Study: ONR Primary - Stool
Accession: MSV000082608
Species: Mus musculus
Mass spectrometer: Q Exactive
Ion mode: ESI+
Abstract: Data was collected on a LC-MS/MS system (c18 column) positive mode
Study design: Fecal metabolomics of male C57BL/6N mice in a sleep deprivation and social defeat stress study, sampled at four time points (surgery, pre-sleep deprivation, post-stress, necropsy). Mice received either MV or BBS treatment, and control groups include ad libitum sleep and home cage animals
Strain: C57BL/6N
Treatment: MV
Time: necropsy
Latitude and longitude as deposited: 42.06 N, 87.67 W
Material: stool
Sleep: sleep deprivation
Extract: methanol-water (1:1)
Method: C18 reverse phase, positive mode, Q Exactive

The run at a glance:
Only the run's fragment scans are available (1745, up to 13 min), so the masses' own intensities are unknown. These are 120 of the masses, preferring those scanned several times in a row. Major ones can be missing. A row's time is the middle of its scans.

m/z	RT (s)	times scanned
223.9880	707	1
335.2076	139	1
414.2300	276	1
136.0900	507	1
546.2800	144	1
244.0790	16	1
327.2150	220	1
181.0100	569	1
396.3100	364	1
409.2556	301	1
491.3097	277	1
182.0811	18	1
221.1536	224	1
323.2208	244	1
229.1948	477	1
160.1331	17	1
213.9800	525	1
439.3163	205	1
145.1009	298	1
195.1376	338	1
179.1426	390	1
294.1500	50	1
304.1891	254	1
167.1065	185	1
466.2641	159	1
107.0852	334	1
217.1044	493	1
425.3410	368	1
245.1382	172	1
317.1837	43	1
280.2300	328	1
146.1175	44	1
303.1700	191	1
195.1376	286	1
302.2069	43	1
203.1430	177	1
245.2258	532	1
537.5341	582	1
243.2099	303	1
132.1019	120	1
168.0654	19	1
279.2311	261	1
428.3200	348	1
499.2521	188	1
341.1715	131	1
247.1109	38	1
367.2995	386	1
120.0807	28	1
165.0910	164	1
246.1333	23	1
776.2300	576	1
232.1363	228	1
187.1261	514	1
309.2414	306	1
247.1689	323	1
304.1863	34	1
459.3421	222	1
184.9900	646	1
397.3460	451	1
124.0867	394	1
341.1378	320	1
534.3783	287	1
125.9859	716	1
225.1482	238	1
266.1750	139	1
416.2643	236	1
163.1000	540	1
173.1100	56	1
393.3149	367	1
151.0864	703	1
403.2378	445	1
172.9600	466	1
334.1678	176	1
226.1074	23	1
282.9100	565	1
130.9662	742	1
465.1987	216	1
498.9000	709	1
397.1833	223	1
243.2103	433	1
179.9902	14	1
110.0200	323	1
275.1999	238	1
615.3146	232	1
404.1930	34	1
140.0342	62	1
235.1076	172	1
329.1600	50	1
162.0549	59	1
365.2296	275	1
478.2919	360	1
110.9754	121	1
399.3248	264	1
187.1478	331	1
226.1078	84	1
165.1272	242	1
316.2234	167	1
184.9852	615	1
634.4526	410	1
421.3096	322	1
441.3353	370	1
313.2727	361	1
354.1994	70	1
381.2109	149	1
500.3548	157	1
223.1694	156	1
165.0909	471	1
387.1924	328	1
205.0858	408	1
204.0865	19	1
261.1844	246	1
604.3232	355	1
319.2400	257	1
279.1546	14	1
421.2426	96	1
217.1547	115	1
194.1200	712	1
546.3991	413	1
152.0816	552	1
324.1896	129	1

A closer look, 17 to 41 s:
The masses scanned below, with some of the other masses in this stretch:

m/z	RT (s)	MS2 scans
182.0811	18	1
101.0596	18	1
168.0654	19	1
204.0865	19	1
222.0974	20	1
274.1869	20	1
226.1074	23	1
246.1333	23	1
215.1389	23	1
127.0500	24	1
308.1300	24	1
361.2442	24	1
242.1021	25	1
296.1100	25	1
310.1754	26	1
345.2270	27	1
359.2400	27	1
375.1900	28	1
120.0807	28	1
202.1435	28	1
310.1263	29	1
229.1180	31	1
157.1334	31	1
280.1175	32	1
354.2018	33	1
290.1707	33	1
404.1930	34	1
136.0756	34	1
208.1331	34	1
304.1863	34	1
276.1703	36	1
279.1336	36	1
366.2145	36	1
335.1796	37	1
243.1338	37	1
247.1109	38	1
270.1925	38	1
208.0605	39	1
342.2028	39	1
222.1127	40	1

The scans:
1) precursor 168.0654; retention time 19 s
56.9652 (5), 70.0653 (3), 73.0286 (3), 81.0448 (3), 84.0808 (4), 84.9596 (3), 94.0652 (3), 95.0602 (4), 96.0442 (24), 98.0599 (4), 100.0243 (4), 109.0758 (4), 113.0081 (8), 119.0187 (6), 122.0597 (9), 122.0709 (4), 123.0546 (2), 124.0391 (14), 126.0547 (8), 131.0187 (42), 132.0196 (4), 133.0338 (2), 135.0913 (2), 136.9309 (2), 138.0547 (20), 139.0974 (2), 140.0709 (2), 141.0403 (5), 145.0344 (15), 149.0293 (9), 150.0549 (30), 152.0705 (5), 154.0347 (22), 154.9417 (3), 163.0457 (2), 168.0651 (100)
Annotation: The ion is C8H10NO3+. This scan alone may not settle the call.

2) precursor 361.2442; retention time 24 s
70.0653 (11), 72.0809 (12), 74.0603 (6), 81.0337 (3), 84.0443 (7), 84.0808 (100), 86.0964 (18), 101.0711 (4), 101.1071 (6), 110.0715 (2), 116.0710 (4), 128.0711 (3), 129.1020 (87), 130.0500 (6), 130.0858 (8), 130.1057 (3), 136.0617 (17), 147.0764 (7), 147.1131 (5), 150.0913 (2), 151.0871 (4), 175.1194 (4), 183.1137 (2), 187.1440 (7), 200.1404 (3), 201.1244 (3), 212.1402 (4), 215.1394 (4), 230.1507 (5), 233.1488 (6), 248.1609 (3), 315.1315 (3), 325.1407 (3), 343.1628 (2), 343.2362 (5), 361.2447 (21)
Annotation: Tentatively leucylthreonyllysine, CC(C)CC(N)C(=O)NC(C(=O)NC(CCCCN)C(=O)O)C(C)O or a related isomer (C16H32N4O5, [M+H]+). Estimated probability 0.50. Class: Polypeptides.
Peak assignments: m/z 70.0653 C4H8N+ | m/z 72.0809 C4H10N+ | m/z 74.0603 C3H8NO+ | m/z 84.0443 C4H6NO+ | m/z 84.0808 C5H10N+ | m/z 86.0964 C5H12N+ | m/z 101.1071 C5H13N2+ | m/z 129.1020 C6H13N2O+ | m/z 130.0500 C5H8NO3+ | m/z 130.0858 C6H12NO2+ | m/z 147.0764 C5H11N2O3+ | m/z 147.1131 C6H15N2O2+ | m/z 151.0871 C8H11N2O+ | m/z 175.1194 C6H15N4O2+ | m/z 187.1440 C9H19N2O2+ | m/z 215.1394 C10H19N2O3+ | m/z 233.1488 C10H21N2O4+ | m/z 361.2447 C16H33N4O5+ (precursor)

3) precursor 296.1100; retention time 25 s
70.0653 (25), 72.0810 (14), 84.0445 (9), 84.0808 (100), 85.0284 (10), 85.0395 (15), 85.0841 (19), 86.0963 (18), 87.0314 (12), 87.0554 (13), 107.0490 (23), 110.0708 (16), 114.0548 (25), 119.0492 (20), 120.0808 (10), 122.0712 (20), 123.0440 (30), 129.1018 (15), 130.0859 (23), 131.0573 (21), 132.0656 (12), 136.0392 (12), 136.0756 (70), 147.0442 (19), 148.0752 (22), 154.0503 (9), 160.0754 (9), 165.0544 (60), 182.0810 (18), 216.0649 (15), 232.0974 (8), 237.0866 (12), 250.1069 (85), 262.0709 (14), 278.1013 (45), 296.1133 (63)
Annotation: Likely formula C14H17NO6 ([M+H]+, ion C14H18NO6+). Estimated probability 0.73.
Peak assignments: m/z 70.0653 C4H8N+ | m/z 72.0810 C4H10N+ | m/z 84.0445 C4H6NO+ | m/z 84.0808 C5H10N+ | m/z 85.0284 C4H5O2+ | m/z 86.0963 C5H12N+ | m/z 107.0490 C7H7O+ | m/z 114.0548 C5H8NO2+ | m/z 119.0492 C8H7O+ | m/z 120.0808 C8H10N+ | m/z 123.0440 C7H7O2+ | m/z 130.0859 C6H12NO2+ | m/z 132.0656 C5H10NO3+ | m/z 136.0392 C7H6NO2+ | m/z 136.0756 C8H10NO+ | m/z 147.0442 C9H7O2+ | m/z 148.0752 C9H10NO+ | m/z 154.0503 C7H8NO3+ | m/z 160.0754 C10H10NO+ | m/z 165.0544 C9H9O3+ | m/z 182.0810 C9H12NO3+ | m/z 216.0649 C12H10NO3+ | m/z 232.0974 C13H14NO3+ | m/z 250.1069 C13H16NO4+ | m/z 262.0709 C13H12NO5+ | m/z 278.1013 C14H16NO5+ | m/z 296.1133 C14H18NO6+ (precursor)

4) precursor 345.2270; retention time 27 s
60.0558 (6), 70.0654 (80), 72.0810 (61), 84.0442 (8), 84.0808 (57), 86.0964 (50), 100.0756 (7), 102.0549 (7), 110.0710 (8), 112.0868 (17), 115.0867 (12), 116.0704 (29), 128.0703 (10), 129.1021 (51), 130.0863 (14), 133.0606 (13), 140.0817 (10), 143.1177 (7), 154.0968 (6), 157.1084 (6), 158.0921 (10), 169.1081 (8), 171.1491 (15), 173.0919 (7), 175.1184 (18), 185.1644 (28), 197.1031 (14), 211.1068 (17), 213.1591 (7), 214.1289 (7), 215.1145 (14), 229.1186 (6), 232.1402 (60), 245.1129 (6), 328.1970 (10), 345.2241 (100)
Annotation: Low-mass fragments fit 171.1491 C9H19N2O+, 169.1081 C7H13N4O+, 158.0921 C6H12N3O2+, 154.0968 C7H12N3O+, 143.1177 C7H15N2O+, 140.0817 C6H10N3O+, 130.0863 C6H12NO2+, 129.1021 C6H13N2O+, 128.0703 C6H10NO2+, 116.0704 C5H10NO2+, 115.0867 C5H11N2O+, 112.0868 C5H10N3+, 110.0710 C5H8N3+, 102.0549 C4H8NO2+, 100.0756 C5H10NO+, 86.0964 C5H12N+, 84.0808 C5H10N+, 84.0442 C4H6NO+, 72.0810 C4H10N+, 70.0654 C4H8N+. Commonly read as 86.0964 (leucine or isoleucine immonium), 84.0808 (lysine or pipecolate immonium), 70.0654 (proline immonium), though other structures fit.

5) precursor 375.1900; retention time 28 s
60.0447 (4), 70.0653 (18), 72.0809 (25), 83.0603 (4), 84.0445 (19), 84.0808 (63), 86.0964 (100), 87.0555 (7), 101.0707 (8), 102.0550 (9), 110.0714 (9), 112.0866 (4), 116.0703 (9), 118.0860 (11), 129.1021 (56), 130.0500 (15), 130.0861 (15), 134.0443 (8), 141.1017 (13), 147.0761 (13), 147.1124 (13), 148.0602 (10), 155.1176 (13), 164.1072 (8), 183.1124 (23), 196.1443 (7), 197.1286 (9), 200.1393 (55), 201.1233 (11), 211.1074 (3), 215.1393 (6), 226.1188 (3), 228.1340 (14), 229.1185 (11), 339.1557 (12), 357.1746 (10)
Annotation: Low-mass fragments fit 164.1072 C10H14NO+, 155.1176 C8H15N2O+, 147.1124 C6H15N2O2+, 147.0761 C5H11N2O3+, 130.0861 C6H12NO2+, 130.0500 C5H8NO3+, 129.1021 C6H13N2O+, 118.0860 C5H12NO2+, 116.0703 C5H10NO2+, 102.0550 C4H8NO2+, 101.0707 C4H9N2O+, 87.0555 C3H7N2O+, 86.0964 C5H12N+, 84.0808 C5H10N+, 84.0445 C4H6NO+, 72.0809 C4H10N+, 70.0653 C4H8N+. Commonly read as 86.0964 (leucine or isoleucine immonium), 84.0808 (lysine or pipecolate immonium), 84.0445 (glutamate or glutamine fragment), though other structures fit. Ranked ion formulas (unconfirmed): C20H27N2O5+ 0.14.

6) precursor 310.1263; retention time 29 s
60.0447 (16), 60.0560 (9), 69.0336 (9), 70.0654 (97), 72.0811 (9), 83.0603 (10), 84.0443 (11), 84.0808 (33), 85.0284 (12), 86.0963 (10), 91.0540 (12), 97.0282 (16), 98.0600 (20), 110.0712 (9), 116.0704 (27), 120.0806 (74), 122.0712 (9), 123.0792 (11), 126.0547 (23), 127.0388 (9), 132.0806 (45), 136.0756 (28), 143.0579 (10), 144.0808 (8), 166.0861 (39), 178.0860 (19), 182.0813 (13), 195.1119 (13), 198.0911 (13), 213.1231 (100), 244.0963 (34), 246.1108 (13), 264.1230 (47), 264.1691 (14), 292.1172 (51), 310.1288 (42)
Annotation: Best ion formula, uncertain: C15H20NO6+. Estimated probability 0.78.
Peak assignments: m/z 60.0447 C2H6NO+ | m/z 69.0336 C4H5O+ | m/z 70.0654 C4H8N+ | m/z 72.0811 C4H10N+ | m/z 84.0443 C4H6NO+ | m/z 84.0808 C5H10N+ | m/z 85.0284 C4H5O2+ | m/z 86.0963 C5H12N+ | m/z 91.0540 C7H7+ | m/z 97.0282 C5H5O2+ | m/z 98.0600 C5H8NO+ | m/z 116.0704 C5H10NO2+ | m/z 120.0806 C8H10N+ | m/z 126.0547 C6H8NO2+ | m/z 127.0388 C6H7O3+ | m/z 132.0806 C9H10N+ | m/z 136.0756 C8H10NO+ | m/z 144.0808 C10H10N+ | m/z 166.0861 C9H12NO2+ | m/z 178.0860 C10H12NO2+ | m/z 182.0813 C9H12NO3+ | m/z 198.0911 C13H12NO+ | m/z 244.0963 C14H14NO3+ | m/z 264.1230 C14H18NO4+ | m/z 292.1172 C15H18NO5+ | m/z 310.1288 C15H20NO6+ (precursor)

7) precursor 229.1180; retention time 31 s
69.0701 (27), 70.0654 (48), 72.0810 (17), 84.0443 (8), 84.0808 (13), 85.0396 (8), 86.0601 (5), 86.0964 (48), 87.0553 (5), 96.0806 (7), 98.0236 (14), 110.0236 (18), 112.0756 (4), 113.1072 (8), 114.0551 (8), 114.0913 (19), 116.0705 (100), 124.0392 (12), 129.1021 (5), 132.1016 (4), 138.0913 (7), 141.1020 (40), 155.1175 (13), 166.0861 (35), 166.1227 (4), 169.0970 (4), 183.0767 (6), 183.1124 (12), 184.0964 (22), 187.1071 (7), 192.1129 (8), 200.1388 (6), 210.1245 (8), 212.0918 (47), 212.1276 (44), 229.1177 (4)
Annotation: The ion is C10H17N2O4+. Estimated probability 1.00.
Peak assignments: m/z 69.0701 C5H9+ | m/z 70.0654 C4H8N+ | m/z 72.0810 C4H10N+ | m/z 84.0443 C4H6NO+ | m/z 84.0808 C5H10N+ | m/z 85.0396 C3H5N2O+ | m/z 86.0601 C4H8NO+ | m/z 86.0964 C5H12N+ | m/z 87.0553 C3H7N2O+ | m/z 96.0806 C6H10N+ | m/z 98.0236 C4H4NO2+ | m/z 110.0236 C5H4NO2+ | m/z 113.1072 C6H13N2+ | m/z 114.0551 C5H8NO2+ | m/z 114.0913 C6H12NO+ | m/z 116.0705 C5H10NO2+ | m/z 124.0392 C6H6NO2+ | m/z 129.1021 C6H13N2O+ | m/z 138.0913 C8H12NO+ | m/z 141.1020 C7H13N2O+ | m/z 155.1175 C8H15N2O+ | m/z 166.0861 C9H12NO2+ | m/z 183.0767 C8H11N2O3+ | m/z 183.1124 C9H15N2O2+ | m/z 184.0964 C9H14NO3+ | m/z 187.1071 C8H15N2O3+ | m/z 212.0918 C10H14NO4+ | m/z 229.1177 C10H17N2O4+ (precursor)

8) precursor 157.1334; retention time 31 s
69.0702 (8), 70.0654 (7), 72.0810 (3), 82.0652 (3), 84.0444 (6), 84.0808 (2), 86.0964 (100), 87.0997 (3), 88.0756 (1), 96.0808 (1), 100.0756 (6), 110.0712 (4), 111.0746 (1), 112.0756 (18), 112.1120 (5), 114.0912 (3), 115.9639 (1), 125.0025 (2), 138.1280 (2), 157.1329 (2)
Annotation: Likely formula C8H16N2O ([M+H]+, ion C8H17N2O+). Estimated probability 0.73.
Peak assignments: m/z 69.0702 C5H9+ | m/z 70.0654 C4H8N+ | m/z 84.0444 C4H6NO+ | m/z 86.0964 C5H12N+ | m/z 100.0756 C5H10NO+ | m/z 112.0756 C6H10NO+ | m/z 112.1120 C7H14N+ | m/z 157.1329 C8H17N2O+ (precursor)

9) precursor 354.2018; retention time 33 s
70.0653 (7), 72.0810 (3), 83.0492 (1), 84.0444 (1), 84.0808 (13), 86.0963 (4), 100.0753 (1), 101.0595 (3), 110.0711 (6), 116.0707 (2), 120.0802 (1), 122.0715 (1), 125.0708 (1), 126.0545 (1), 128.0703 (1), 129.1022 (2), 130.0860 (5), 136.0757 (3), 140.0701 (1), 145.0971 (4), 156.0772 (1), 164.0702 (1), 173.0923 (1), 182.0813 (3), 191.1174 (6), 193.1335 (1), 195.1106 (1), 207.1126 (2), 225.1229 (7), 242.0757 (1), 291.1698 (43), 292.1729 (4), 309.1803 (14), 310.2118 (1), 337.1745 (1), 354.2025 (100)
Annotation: Best ion formula, uncertain: C17H28N3O5+. Estimated probability 0.64.
Peak assignments: m/z 70.0653 C4H8N+ | m/z 72.0810 C4H10N+ | m/z 84.0808 C5H10N+ | m/z 86.0963 C5H12N+ | m/z 101.0595 C5H9O2+ | m/z 110.0711 C5H8N3+ | m/z 130.0860 C6H12NO2+ | m/z 136.0757 C8H10NO+ | m/z 145.0971 C6H13N2O2+ | m/z 182.0813 C9H12NO3+ | m/z 191.1174 C11H15N2O+ | m/z 225.1229 C11H17N2O3+ | m/z 291.1698 C16H23N2O3+ | m/z 309.1803 C16H25N2O4+ | m/z 354.2025 C17H28N3O5+ (precursor)

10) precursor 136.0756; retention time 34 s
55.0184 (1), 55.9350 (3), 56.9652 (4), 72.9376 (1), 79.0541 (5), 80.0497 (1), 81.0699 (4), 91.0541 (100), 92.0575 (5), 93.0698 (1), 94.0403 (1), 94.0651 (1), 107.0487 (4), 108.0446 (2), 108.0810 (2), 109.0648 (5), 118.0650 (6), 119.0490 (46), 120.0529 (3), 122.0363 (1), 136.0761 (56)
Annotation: The ion is C8H10NO+. Possibly formed in the source. Estimated probability 1.00.
Peak assignments: m/z 79.0541 C6H7+ | m/z 81.0699 C6H9+ | m/z 91.0541 C7H7+ | m/z 107.0487 C7H7O+ | m/z 109.0648 C7H9O+ | m/z 118.0650 C8H8N+ | m/z 119.0490 C8H7O+ | m/z 136.0761 C8H10NO+ (precursor)

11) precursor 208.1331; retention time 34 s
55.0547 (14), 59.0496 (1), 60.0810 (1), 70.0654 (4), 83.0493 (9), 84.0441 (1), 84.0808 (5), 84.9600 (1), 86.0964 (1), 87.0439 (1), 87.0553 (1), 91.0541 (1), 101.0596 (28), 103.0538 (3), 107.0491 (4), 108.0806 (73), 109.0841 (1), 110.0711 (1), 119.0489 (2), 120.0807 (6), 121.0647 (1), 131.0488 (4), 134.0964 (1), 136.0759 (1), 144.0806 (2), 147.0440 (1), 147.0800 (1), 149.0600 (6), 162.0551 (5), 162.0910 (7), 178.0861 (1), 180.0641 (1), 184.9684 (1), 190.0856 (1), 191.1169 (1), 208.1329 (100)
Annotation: The ion is C12H18NO2+. Estimated probability 1.00.
Peak assignments: m/z 55.0547 C4H7+ | m/z 70.0654 C4H8N+ | m/z 83.0493 C5H7O+ | m/z 84.0808 C5H10N+ | m/z 101.0596 C5H9O2+ | m/z 103.0538 C8H7+ | m/z 107.0491 C7H7O+ | m/z 108.0806 C7H10N+ | m/z 120.0807 C8H10N+ | m/z 131.0488 C9H7O+ | m/z 149.0600 C9H9O2+ | m/z 162.0910 C10H12NO+ | m/z 208.1329 C12H18NO2+ (precursor)

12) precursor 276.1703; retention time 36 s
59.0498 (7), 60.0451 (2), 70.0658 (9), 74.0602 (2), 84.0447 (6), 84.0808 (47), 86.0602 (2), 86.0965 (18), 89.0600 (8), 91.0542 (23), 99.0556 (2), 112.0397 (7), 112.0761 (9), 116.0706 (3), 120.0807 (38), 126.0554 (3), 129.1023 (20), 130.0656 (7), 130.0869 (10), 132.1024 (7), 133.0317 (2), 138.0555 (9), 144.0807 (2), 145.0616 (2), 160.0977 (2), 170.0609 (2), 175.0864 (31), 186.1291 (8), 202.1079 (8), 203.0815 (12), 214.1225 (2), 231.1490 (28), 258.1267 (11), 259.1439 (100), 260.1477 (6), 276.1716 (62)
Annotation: The ion is C15H22N3O2+. Estimated probability 1.00. Class: Carboxylic acids and derivatives.
Peak assignments: m/z 59.0498 C3H7O+ | m/z 70.0658 C4H8N+ | m/z 84.0447 C4H6NO+ | m/z 84.0808 C5H10N+ | m/z 86.0965 C5H12N+ | m/z 91.0542 C7H7+ | m/z 112.0397 C5H6NO2+ | m/z 112.0761 C6H10NO+ | m/z 120.0807 C8H10N+ | m/z 129.1023 C6H13N2O+ | m/z 130.0656 C9H8N+ | m/z 130.0869 C6H12NO2+ | m/z 132.1024 C6H14NO2+ | m/z 138.0555 C7H8NO2+ | m/z 175.0864 C10H11N2O+ | m/z 203.0815 C11H11N2O2+ | m/z 231.1490 C14H19N2O+ | m/z 259.1439 C15H19N2O2+ | m/z 276.1716 C15H22N3O2+ (precursor)
Chance of each structure for C15H21N3O2 [M+H]+: 3-(4-aminobutyl)-6-benzylpiperazine-2,5-dione, NCCCCC1NC(=O)C(Cc2ccccc2)NC1=O (41%) | something else (59%)

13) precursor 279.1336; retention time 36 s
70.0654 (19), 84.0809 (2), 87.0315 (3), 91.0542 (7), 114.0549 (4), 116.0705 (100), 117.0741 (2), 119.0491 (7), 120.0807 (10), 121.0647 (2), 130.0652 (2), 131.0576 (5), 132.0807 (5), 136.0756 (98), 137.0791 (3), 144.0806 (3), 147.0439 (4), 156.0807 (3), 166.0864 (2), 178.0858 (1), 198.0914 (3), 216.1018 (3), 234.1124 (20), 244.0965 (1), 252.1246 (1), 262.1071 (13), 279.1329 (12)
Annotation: Putatively tyrosyl-proline (C14H18N2O4, [M+H]+): NC(Cc1ccc(O)cc1)C(=O)N1CCCC1C(=O)O. Belongs to Organic acids and derivatives / Carboxylic acids and derivatives.
Peak assignments: m/z 70.0654 C4H8N+ pyrrolinium (proline/pyrrolidine immonium) | m/z 84.0809 C5H10N+ | m/z 91.0542 C7H7+ benzyl/tropylium | m/z 114.0549 C5H8NO2+ (*N1CCCC1C(=O)O) | m/z 116.0705 C5H10NO2+ (*N1CCCC1C(=O)O) | m/z 119.0491 C8H7O+ | m/z 120.0807 C8H10N+ phenylalanine immonium | m/z 121.0647 C8H9O+ | m/z 130.0652 C9H8N+ | m/z 132.0807 C9H10N+ | m/z 136.0756 C8H10NO+ tyrosine immonium | m/z 144.0806 C10H10N+ | m/z 147.0439 C9H7O2+ | m/z 156.0807 C11H10N+ | m/z 166.0864 C9H12NO2+ (*C(=O)C(N)Cc1ccc(O)cc1) | m/z 198.0914 C13H12NO+ | m/z 216.1018 C13H14NO2+ | m/z 234.1124 C13H16NO3+ | m/z 262.1071 C14H16NO4+ | m/z 279.1329 C14H19N2O4+ (precursor)

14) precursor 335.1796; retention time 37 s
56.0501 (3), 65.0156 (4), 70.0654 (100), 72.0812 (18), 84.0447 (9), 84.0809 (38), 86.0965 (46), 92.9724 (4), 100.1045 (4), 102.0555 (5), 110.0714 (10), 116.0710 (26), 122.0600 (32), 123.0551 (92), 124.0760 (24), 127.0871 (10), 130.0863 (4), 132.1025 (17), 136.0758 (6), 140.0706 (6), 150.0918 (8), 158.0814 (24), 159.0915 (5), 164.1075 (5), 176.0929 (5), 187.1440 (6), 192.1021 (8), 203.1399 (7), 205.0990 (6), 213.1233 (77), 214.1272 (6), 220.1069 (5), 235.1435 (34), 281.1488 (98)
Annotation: Precursor loses 3 H2O to 281.1488. Low-mass fragments fit 158.0814 C7H12NO3+, 150.0918 C9H12NO+, 140.0706 C7H10NO2+, 136.0758 C8H10NO+, 132.1025 C6H14NO2+, 127.0871 C6H11N2O+, 124.0760 C7H10NO+, 123.0551 C6H7N2O+, 122.0600 C7H8NO+, 116.0710 C5H10NO2+, 102.0555 C4H8NO2+, 86.0965 C5H12N+, 84.0809 C5H10N+, 84.0447 C4H6NO+, 72.0812 C4H10N+, 70.0654 C4H8N+. Commonly read as 86.0965 (leucine or isoleucine immonium), 84.0809 (lysine or pipecolate immonium), 70.0654 (proline immonium), though other structures fit. Ranked ion formulas (unconfirmed): C14H27N2O7+ 0.14.

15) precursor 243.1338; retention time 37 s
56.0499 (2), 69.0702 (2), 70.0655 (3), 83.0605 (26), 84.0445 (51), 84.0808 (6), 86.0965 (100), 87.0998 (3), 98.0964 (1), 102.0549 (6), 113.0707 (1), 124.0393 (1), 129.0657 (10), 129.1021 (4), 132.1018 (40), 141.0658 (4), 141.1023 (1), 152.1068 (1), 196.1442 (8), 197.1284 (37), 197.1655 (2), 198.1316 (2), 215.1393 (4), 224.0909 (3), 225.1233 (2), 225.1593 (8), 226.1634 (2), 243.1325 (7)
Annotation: The ion is C11H19N2O4+. Estimated probability 1.00. Class: Carboxylic acids and derivatives.
Peak assignments: m/z 83.0605 C4H7N2+ | m/z 84.0445 C4H6NO+ | m/z 84.0808 C5H10N+ | m/z 86.0965 C5H12N+ | m/z 102.0549 C4H8NO2+ | m/z 129.0657 C5H9N2O2+ | m/z 129.1021 C6H13N2O+ | m/z 132.1018 C6H14NO2+ | m/z 197.1284 C10H17N2O2+ | m/z 243.1325 C11H19N2O4+ (precursor)

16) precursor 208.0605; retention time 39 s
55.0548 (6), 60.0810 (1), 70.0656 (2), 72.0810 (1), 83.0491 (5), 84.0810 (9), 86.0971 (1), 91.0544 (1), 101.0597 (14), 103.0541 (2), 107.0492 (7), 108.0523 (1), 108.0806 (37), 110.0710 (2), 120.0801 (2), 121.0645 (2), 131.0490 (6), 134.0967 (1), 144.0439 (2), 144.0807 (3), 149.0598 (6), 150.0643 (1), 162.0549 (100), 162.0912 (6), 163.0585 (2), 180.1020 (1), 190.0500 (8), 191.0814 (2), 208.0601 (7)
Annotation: Likely formula C10H9NO4 ([M+H]+, ion C10H10NO4+). Estimated probability 0.92.
Peak assignments: m/z 55.0548 C4H7+ | m/z 83.0491 C5H7O+ | m/z 107.0492 C7H7O+ | m/z 108.0806 C7H10N+ | m/z 131.0490 C9H7O+ | m/z 149.0598 C9H9O2+ | m/z 162.0549 C9H8NO2+ | m/z 190.0500 C10H8NO3+ | m/z 208.0601 C10H10NO4+ (precursor)

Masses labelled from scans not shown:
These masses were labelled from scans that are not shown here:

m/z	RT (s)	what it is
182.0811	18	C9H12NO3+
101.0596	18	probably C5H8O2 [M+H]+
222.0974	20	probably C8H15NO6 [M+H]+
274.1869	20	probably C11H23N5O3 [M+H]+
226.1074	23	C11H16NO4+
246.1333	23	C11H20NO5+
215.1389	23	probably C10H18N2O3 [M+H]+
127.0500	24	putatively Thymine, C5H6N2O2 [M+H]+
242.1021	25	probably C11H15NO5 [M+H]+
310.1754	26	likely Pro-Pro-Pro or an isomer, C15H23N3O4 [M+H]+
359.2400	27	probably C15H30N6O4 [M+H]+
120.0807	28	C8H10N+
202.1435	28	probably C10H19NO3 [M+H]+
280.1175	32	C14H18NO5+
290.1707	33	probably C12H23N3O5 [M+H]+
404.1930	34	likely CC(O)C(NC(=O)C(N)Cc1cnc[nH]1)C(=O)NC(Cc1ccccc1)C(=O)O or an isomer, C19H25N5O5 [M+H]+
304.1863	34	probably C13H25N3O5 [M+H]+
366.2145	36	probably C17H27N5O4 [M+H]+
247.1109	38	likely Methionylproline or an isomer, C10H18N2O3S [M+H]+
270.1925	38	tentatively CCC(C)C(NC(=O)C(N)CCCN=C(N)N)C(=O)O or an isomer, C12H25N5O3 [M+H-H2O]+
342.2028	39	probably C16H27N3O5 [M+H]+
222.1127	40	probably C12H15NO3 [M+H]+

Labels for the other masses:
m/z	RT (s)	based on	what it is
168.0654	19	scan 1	probably C8H10NO3+
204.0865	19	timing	probably [M+H-H2O]+ of the molecule that gives 222.0974 (C8H15NO6)
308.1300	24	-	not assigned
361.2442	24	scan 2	tentatively leucylthreonyllysine or an isomer, C16H32N4O5 [M+H]+
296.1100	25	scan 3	probably C14H17NO6 [M+H]+
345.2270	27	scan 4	not assigned
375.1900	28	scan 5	not assigned
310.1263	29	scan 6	tentatively C15H20NO6+
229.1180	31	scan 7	C10H17N2O4+
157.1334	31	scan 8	probably C8H16N2O [M+H]+
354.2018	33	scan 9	tentatively C17H28N3O5+
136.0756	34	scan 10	C8H10NO+
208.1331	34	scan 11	C12H18NO2+
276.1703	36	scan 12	C15H22N3O2+
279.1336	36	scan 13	putatively tyrosyl-proline, C14H18N2O4 [M+H]+
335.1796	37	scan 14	not assigned
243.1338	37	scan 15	C11H19N2O4+
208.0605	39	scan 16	probably C10H9NO4 [M+H]+

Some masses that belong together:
- At 20 s, 2 masses probably come from one molecule, C8H15NO6: 222.0974 [M+H]+ and 204.0865 [M+H-H2O]+.